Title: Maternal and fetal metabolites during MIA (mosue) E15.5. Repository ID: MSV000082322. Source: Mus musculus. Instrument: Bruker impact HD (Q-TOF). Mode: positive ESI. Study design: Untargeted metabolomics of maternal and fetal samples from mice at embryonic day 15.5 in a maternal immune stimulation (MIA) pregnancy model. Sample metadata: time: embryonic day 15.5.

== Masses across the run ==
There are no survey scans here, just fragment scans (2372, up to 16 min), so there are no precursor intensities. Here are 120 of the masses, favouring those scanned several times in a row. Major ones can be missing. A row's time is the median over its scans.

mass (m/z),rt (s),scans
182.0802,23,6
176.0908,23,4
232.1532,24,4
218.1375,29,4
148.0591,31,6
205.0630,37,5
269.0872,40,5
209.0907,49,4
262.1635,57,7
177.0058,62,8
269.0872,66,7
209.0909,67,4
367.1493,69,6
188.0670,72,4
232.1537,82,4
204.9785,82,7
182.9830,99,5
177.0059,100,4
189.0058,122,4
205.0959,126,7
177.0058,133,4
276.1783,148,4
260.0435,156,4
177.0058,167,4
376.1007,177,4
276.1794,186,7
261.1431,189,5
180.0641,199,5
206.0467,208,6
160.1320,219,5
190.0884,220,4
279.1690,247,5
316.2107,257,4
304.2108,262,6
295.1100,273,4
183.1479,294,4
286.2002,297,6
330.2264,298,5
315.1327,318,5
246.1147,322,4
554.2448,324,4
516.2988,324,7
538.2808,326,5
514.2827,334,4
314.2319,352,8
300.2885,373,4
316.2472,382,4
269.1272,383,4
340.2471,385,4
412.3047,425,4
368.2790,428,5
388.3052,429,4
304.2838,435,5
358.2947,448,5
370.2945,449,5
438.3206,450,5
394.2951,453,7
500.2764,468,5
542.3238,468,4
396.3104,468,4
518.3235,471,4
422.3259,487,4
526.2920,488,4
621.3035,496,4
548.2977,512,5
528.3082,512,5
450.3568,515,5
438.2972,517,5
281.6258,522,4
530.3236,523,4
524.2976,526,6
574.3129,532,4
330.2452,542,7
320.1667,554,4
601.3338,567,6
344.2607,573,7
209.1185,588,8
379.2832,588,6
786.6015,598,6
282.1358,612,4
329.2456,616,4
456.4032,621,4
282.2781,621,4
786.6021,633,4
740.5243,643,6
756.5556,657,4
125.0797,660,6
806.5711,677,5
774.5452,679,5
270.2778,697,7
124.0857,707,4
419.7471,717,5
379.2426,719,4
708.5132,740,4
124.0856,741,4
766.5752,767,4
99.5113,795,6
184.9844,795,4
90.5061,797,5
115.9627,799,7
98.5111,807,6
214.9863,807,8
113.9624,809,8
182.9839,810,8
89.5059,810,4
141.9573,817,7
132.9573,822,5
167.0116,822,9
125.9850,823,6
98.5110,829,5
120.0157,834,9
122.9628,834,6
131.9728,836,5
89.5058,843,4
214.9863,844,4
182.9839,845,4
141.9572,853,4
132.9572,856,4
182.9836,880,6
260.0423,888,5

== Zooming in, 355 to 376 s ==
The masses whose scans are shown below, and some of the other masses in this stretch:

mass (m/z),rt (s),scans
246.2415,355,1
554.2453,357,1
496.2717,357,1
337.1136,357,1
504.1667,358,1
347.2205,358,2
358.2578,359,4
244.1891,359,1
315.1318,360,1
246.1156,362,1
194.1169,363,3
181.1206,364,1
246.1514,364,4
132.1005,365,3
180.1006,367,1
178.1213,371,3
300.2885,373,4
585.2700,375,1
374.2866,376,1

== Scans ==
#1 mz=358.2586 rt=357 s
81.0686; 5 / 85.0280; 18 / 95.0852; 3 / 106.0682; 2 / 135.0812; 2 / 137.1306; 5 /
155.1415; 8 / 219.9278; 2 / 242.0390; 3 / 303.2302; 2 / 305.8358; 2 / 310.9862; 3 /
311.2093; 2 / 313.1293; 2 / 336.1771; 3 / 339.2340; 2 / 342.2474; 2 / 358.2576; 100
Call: Tentative composition C19H36NO5+.

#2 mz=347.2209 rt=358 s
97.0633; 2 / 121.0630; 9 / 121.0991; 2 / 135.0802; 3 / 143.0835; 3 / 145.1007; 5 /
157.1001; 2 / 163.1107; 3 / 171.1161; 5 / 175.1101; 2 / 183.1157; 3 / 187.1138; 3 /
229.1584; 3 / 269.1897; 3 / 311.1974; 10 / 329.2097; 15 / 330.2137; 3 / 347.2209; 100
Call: Formula C21H30O4, ion [M+H]+. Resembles Corticosterone (CC12CCC(=O)C=C1CCC1C2C(O)CC2(C)C(C(=O)CO)CCC12) but not peak for peak; possibly an isomer. Class: Lipids and lipid-like molecules / Steroids and steroid derivatives.
Peak assignments: m/z 347.2209 C21H31O4+ precursor; m/z 329.2097 C21H29O3+; m/z 311.1974 C21H27O2+; m/z 269.1897 C19H25O+; m/z 229.1584 C16H21O+; m/z 183.1157 C14H15+; m/z 175.1101 C12H15O+; m/z 171.1161 C13H15+; m/z 163.1107 C11H15O+; m/z 157.1001 C12H13+; m/z 145.1007 C11H13+; m/z 143.0835 C11H11+; m/z 135.0802 C9H11O+; m/z 121.0991 C9H13+; m/z 121.0630 C8H9O+; m/z 97.0633 C6H9O+

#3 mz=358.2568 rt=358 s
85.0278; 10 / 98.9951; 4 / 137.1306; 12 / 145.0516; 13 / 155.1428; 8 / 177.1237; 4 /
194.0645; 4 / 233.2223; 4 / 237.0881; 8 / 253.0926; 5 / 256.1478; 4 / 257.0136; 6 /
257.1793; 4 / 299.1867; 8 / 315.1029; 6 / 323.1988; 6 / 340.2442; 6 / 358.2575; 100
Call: Tentative composition C19H36NO5+. A better scan would help confirm this.

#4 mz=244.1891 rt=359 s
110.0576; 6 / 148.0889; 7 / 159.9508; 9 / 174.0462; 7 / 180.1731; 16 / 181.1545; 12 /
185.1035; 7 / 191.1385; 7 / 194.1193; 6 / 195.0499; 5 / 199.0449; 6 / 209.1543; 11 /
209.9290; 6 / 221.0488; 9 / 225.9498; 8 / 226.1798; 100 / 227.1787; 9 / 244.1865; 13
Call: C13H26NO3+; most likely C13H25NO3 as [M+H]+. No structure assigned. Confidence 0.80.
Peak assignments: m/z 244.1865 C13H26NO3+ precursor; m/z 226.1798 C13H24NO2+; m/z 180.1731 C12H22N+

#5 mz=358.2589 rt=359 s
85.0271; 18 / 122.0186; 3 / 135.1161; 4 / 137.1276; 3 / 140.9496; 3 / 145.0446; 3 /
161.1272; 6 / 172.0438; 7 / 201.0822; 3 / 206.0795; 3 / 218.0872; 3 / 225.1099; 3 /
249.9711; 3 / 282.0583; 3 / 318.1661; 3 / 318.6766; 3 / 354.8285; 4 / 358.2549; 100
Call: Tentative composition C19H36NO5+. A better scan would help confirm this.

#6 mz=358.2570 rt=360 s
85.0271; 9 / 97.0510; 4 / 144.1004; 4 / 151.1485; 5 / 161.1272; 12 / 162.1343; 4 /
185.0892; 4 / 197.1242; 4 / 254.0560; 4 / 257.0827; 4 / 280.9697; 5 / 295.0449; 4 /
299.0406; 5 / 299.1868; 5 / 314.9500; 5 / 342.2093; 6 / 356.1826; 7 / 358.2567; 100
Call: acylcarnitine; CAR 12:1;O; C19H35NO5; [M+H]+. The places of the oxygens and of any double bond are not determined.
Peak assignments: m/z 358.2567 C19H36NO5+ precursor; m/z 144.1004 C7H14NO2+; m/z 85.0271 C4H5O2+

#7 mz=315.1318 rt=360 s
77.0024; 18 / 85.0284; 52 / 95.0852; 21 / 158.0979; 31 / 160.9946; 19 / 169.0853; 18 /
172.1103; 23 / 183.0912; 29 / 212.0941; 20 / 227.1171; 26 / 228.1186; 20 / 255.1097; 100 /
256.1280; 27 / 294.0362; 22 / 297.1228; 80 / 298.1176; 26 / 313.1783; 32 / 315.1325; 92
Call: Tentative composition C17H19N2O4+. Confidence 0.57.
Peak assignments: m/z 315.1325 C17H19N2O4+ precursor; m/z 297.1228 C17H17N2O3+; m/z 255.1097 C15H15N2O2+; m/z 227.1171 C14H15N2O+; m/z 183.0912 C12H11N2+; m/z 172.1103 C12H14N+; m/z 169.0853 C9H13O3+; m/z 95.0852 C7H11+; m/z 85.0284 C4H5O2+

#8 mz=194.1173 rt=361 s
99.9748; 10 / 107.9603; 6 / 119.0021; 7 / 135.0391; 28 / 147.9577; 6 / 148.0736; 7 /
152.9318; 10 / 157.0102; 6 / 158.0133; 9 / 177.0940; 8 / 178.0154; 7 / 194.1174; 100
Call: C11H16NO2+; most likely C11H15NO2 as [M+H]+. No structure assigned.

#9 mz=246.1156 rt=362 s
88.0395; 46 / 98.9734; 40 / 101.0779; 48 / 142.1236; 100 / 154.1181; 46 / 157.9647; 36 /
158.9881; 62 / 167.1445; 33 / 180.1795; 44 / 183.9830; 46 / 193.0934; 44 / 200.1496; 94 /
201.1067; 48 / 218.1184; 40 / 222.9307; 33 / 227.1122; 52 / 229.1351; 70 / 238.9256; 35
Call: Precursor loses CO to 218.1184. Low-mass fragments fit 88.0395 C3H6NO2+.

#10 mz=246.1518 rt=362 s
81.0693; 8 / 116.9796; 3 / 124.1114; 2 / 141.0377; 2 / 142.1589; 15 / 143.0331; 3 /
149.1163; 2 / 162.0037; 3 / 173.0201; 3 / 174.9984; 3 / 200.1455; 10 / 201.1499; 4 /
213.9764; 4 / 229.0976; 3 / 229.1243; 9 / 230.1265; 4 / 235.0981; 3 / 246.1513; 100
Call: Tentative composition C12H24NO2S+.

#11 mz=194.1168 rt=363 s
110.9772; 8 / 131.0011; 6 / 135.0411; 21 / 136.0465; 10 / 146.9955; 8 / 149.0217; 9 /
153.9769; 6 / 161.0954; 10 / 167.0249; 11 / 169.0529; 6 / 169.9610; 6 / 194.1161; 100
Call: Tentative composition C11H16NO2+.

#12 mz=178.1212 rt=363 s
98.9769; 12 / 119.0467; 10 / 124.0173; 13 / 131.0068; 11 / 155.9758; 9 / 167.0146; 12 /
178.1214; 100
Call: Tentative composition C11H16NO+.

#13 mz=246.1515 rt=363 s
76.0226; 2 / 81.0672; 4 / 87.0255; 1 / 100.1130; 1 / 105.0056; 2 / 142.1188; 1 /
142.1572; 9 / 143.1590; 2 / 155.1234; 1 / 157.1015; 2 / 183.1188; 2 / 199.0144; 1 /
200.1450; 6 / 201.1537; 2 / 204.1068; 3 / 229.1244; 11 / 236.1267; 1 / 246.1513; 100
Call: C12H24NO2S+; most likely C12H23NO2S as [M+H]+. No structure assigned. Confidence 0.82.
Peak assignments: m/z 246.1513 C12H24NO2S+ precursor; m/z 229.1244 C12H21O2S+; m/z 200.1450 C11H22NS+; m/z 183.1188 C11H19S+; m/z 142.1572 C9H20N+; m/z 87.0255 C4H7S+

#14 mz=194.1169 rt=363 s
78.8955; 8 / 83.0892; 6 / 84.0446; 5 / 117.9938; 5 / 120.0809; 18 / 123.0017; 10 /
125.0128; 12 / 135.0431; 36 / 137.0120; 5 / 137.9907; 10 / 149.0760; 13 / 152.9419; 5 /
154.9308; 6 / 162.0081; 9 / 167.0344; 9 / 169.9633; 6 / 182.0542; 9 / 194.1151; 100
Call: C11H16NO2+; most likely C11H15NO2 as [M+H]+. No structure assigned.

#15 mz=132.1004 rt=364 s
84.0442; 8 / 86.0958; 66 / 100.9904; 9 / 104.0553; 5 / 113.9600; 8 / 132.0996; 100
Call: Tentative composition C6H14NO2+. Confidence 0.60.
Peak assignments: m/z 132.0996 C6H14NO2+ precursor; m/z 86.0958 C5H12N+; m/z 84.0442 C4H6NO+
Possible structures for C6H13NO2 [M+H]+ (probability): 0.11 Leucine, CC(C)CC(N)C(=O)O; 0.89 none of these

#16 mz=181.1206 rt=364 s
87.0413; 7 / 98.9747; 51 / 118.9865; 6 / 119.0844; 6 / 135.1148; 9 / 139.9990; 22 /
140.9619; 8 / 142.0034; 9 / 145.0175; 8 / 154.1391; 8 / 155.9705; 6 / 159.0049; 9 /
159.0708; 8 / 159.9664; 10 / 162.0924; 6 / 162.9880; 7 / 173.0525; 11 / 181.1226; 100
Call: Precursor loses CH2O2 to 135.1148. Low-mass fragments fit 119.0844 C9H11+.

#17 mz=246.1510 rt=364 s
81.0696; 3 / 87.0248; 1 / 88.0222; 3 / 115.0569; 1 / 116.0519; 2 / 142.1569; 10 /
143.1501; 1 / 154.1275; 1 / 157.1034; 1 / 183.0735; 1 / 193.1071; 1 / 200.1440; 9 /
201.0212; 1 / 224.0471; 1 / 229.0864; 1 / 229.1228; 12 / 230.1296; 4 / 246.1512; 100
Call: C12H24NO2S+; most likely C12H23NO2S as [M+H]+. No structure assigned. Confidence 0.79.
Peak assignments: m/z 246.1512 C12H24NO2S+ precursor; m/z 229.1228 C12H21O2S+; m/z 200.1440 C11H22NS+; m/z 157.1034 C9H17S+; m/z 142.1569 C9H20N+; m/z 116.0519 C5H10NS+; m/z 115.0569 C6H11S+; m/z 87.0248 C4H7S+; m/z 81.0696 C6H9+

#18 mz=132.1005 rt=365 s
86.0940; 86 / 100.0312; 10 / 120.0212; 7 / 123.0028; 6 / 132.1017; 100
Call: Tentative composition C6H14NO2+. A better scan would help confirm this.

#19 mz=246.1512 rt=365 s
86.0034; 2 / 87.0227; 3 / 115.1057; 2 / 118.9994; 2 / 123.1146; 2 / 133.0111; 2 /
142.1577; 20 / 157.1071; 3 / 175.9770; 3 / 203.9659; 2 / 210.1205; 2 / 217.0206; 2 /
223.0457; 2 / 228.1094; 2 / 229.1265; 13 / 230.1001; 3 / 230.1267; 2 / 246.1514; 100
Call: C12H24NO2S+; most likely C12H23NO2S as [M+H]+. No structure assigned. A better scan would help confirm this. Confidence 0.74.
Peak assignments: m/z 246.1514 C12H24NO2S+ precursor; m/z 142.1577 C9H20N+; m/z 123.1146 C9H15+

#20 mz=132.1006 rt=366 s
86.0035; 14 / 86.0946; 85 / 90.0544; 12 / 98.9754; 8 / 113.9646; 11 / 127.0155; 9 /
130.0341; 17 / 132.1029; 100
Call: Precursor loses C3H6 to 90.0544, CH2O2 to 86.0946. Low-mass fragments fit 90.0544 C3H8NO2+, 86.0946 C5H12N+. Possible markers: 86.0946 (leucine or isoleucine immonium). Candidate ion formulas, none certain: C6H14NO2+, score 0.31.

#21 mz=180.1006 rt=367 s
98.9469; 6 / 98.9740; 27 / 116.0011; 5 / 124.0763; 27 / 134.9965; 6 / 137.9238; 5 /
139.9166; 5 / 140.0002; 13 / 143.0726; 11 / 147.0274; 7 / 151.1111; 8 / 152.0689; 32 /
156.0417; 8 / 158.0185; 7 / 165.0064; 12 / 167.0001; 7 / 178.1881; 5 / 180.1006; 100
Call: C10H14NO2+; most likely C10H13NO2 as [M+H]+. No structure assigned.

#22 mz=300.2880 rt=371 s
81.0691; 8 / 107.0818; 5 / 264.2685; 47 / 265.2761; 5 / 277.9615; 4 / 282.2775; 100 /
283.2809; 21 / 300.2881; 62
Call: C18H38NO2+; most likely C18H37NO2 as [M+H]+. No structure assigned. A better scan would help confirm this. Confidence 0.84.
Peak assignments: m/z 300.2881 C18H38NO2+ precursor; m/z 282.2775 C18H36NO+; m/z 264.2685 C18H34N+; m/z 81.0691 C6H9+

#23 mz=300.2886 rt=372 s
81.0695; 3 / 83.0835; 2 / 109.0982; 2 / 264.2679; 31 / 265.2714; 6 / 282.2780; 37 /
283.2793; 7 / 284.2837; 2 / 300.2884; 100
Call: C18H38NO2+; most likely C18H37NO2 as [M+H]+. No structure assigned. A better scan would help confirm this. Confidence 0.84.
Peak assignments: m/z 300.2884 C18H38NO2+ precursor; m/z 282.2780 C18H36NO+; m/z 264.2679 C18H34N+; m/z 81.0695 C6H9+

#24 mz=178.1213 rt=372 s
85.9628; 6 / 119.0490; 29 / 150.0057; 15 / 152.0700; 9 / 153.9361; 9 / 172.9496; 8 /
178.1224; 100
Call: Tentative composition C11H16NO+. A better scan would help confirm this.

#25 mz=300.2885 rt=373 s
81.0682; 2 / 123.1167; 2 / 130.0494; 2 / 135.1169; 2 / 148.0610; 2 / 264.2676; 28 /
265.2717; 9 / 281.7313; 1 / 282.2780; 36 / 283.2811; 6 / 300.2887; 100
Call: C18H38NO2+; most likely C18H37NO2 as [M+H]+. No structure assigned. Confidence 0.92.
Peak assignments: m/z 300.2887 C18H38NO2+ precursor; m/z 282.2780 C18H36NO+; m/z 264.2676 C18H34N+; m/z 135.1169 C10H15+; m/z 123.1167 C9H15+; m/z 81.0682 C6H9+

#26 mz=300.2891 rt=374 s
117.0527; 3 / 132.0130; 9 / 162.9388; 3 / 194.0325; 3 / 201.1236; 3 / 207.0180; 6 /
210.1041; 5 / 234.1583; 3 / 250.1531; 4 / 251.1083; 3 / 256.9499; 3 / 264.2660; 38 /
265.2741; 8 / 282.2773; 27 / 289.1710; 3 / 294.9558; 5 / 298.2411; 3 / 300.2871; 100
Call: C18H38NO2+; most likely C18H37NO2 as [M+H]+. No structure assigned. Confidence 0.90.
Peak assignments: m/z 300.2871 C18H38NO2+ precursor; m/z 282.2773 C18H36NO+; m/z 264.2660 C18H34N+

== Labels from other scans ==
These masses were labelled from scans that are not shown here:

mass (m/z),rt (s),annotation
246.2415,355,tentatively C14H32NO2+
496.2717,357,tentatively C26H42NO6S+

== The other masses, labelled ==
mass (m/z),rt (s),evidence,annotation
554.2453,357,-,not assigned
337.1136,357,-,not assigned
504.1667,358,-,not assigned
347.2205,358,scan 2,"tentatively Corticosterone or an isomer, C21H30O4 [M+H]+"
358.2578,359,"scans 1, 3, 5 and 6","CAR 12:1;O, C19H35NO5 [M+H]+"
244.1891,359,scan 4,probably C13H25NO3 [M+H]+
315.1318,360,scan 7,tentatively C17H19N2O4+
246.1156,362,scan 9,not assigned
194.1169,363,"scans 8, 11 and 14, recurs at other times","probably C11H15NO2 [M+H]+ (perhaps background, or a peak's tail)"
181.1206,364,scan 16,not assigned
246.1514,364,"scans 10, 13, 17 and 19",probably C12H23NO2S [M+H]+
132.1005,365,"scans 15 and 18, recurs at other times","tentatively C6H14NO2+ (perhaps background, or a peak's tail)"
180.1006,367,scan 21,probably C10H13NO2 [M+H]+
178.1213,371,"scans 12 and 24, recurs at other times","tentatively C11H16NO+ (perhaps background, or a peak's tail)"
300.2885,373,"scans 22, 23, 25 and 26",probably C18H37NO2 [M+H]+
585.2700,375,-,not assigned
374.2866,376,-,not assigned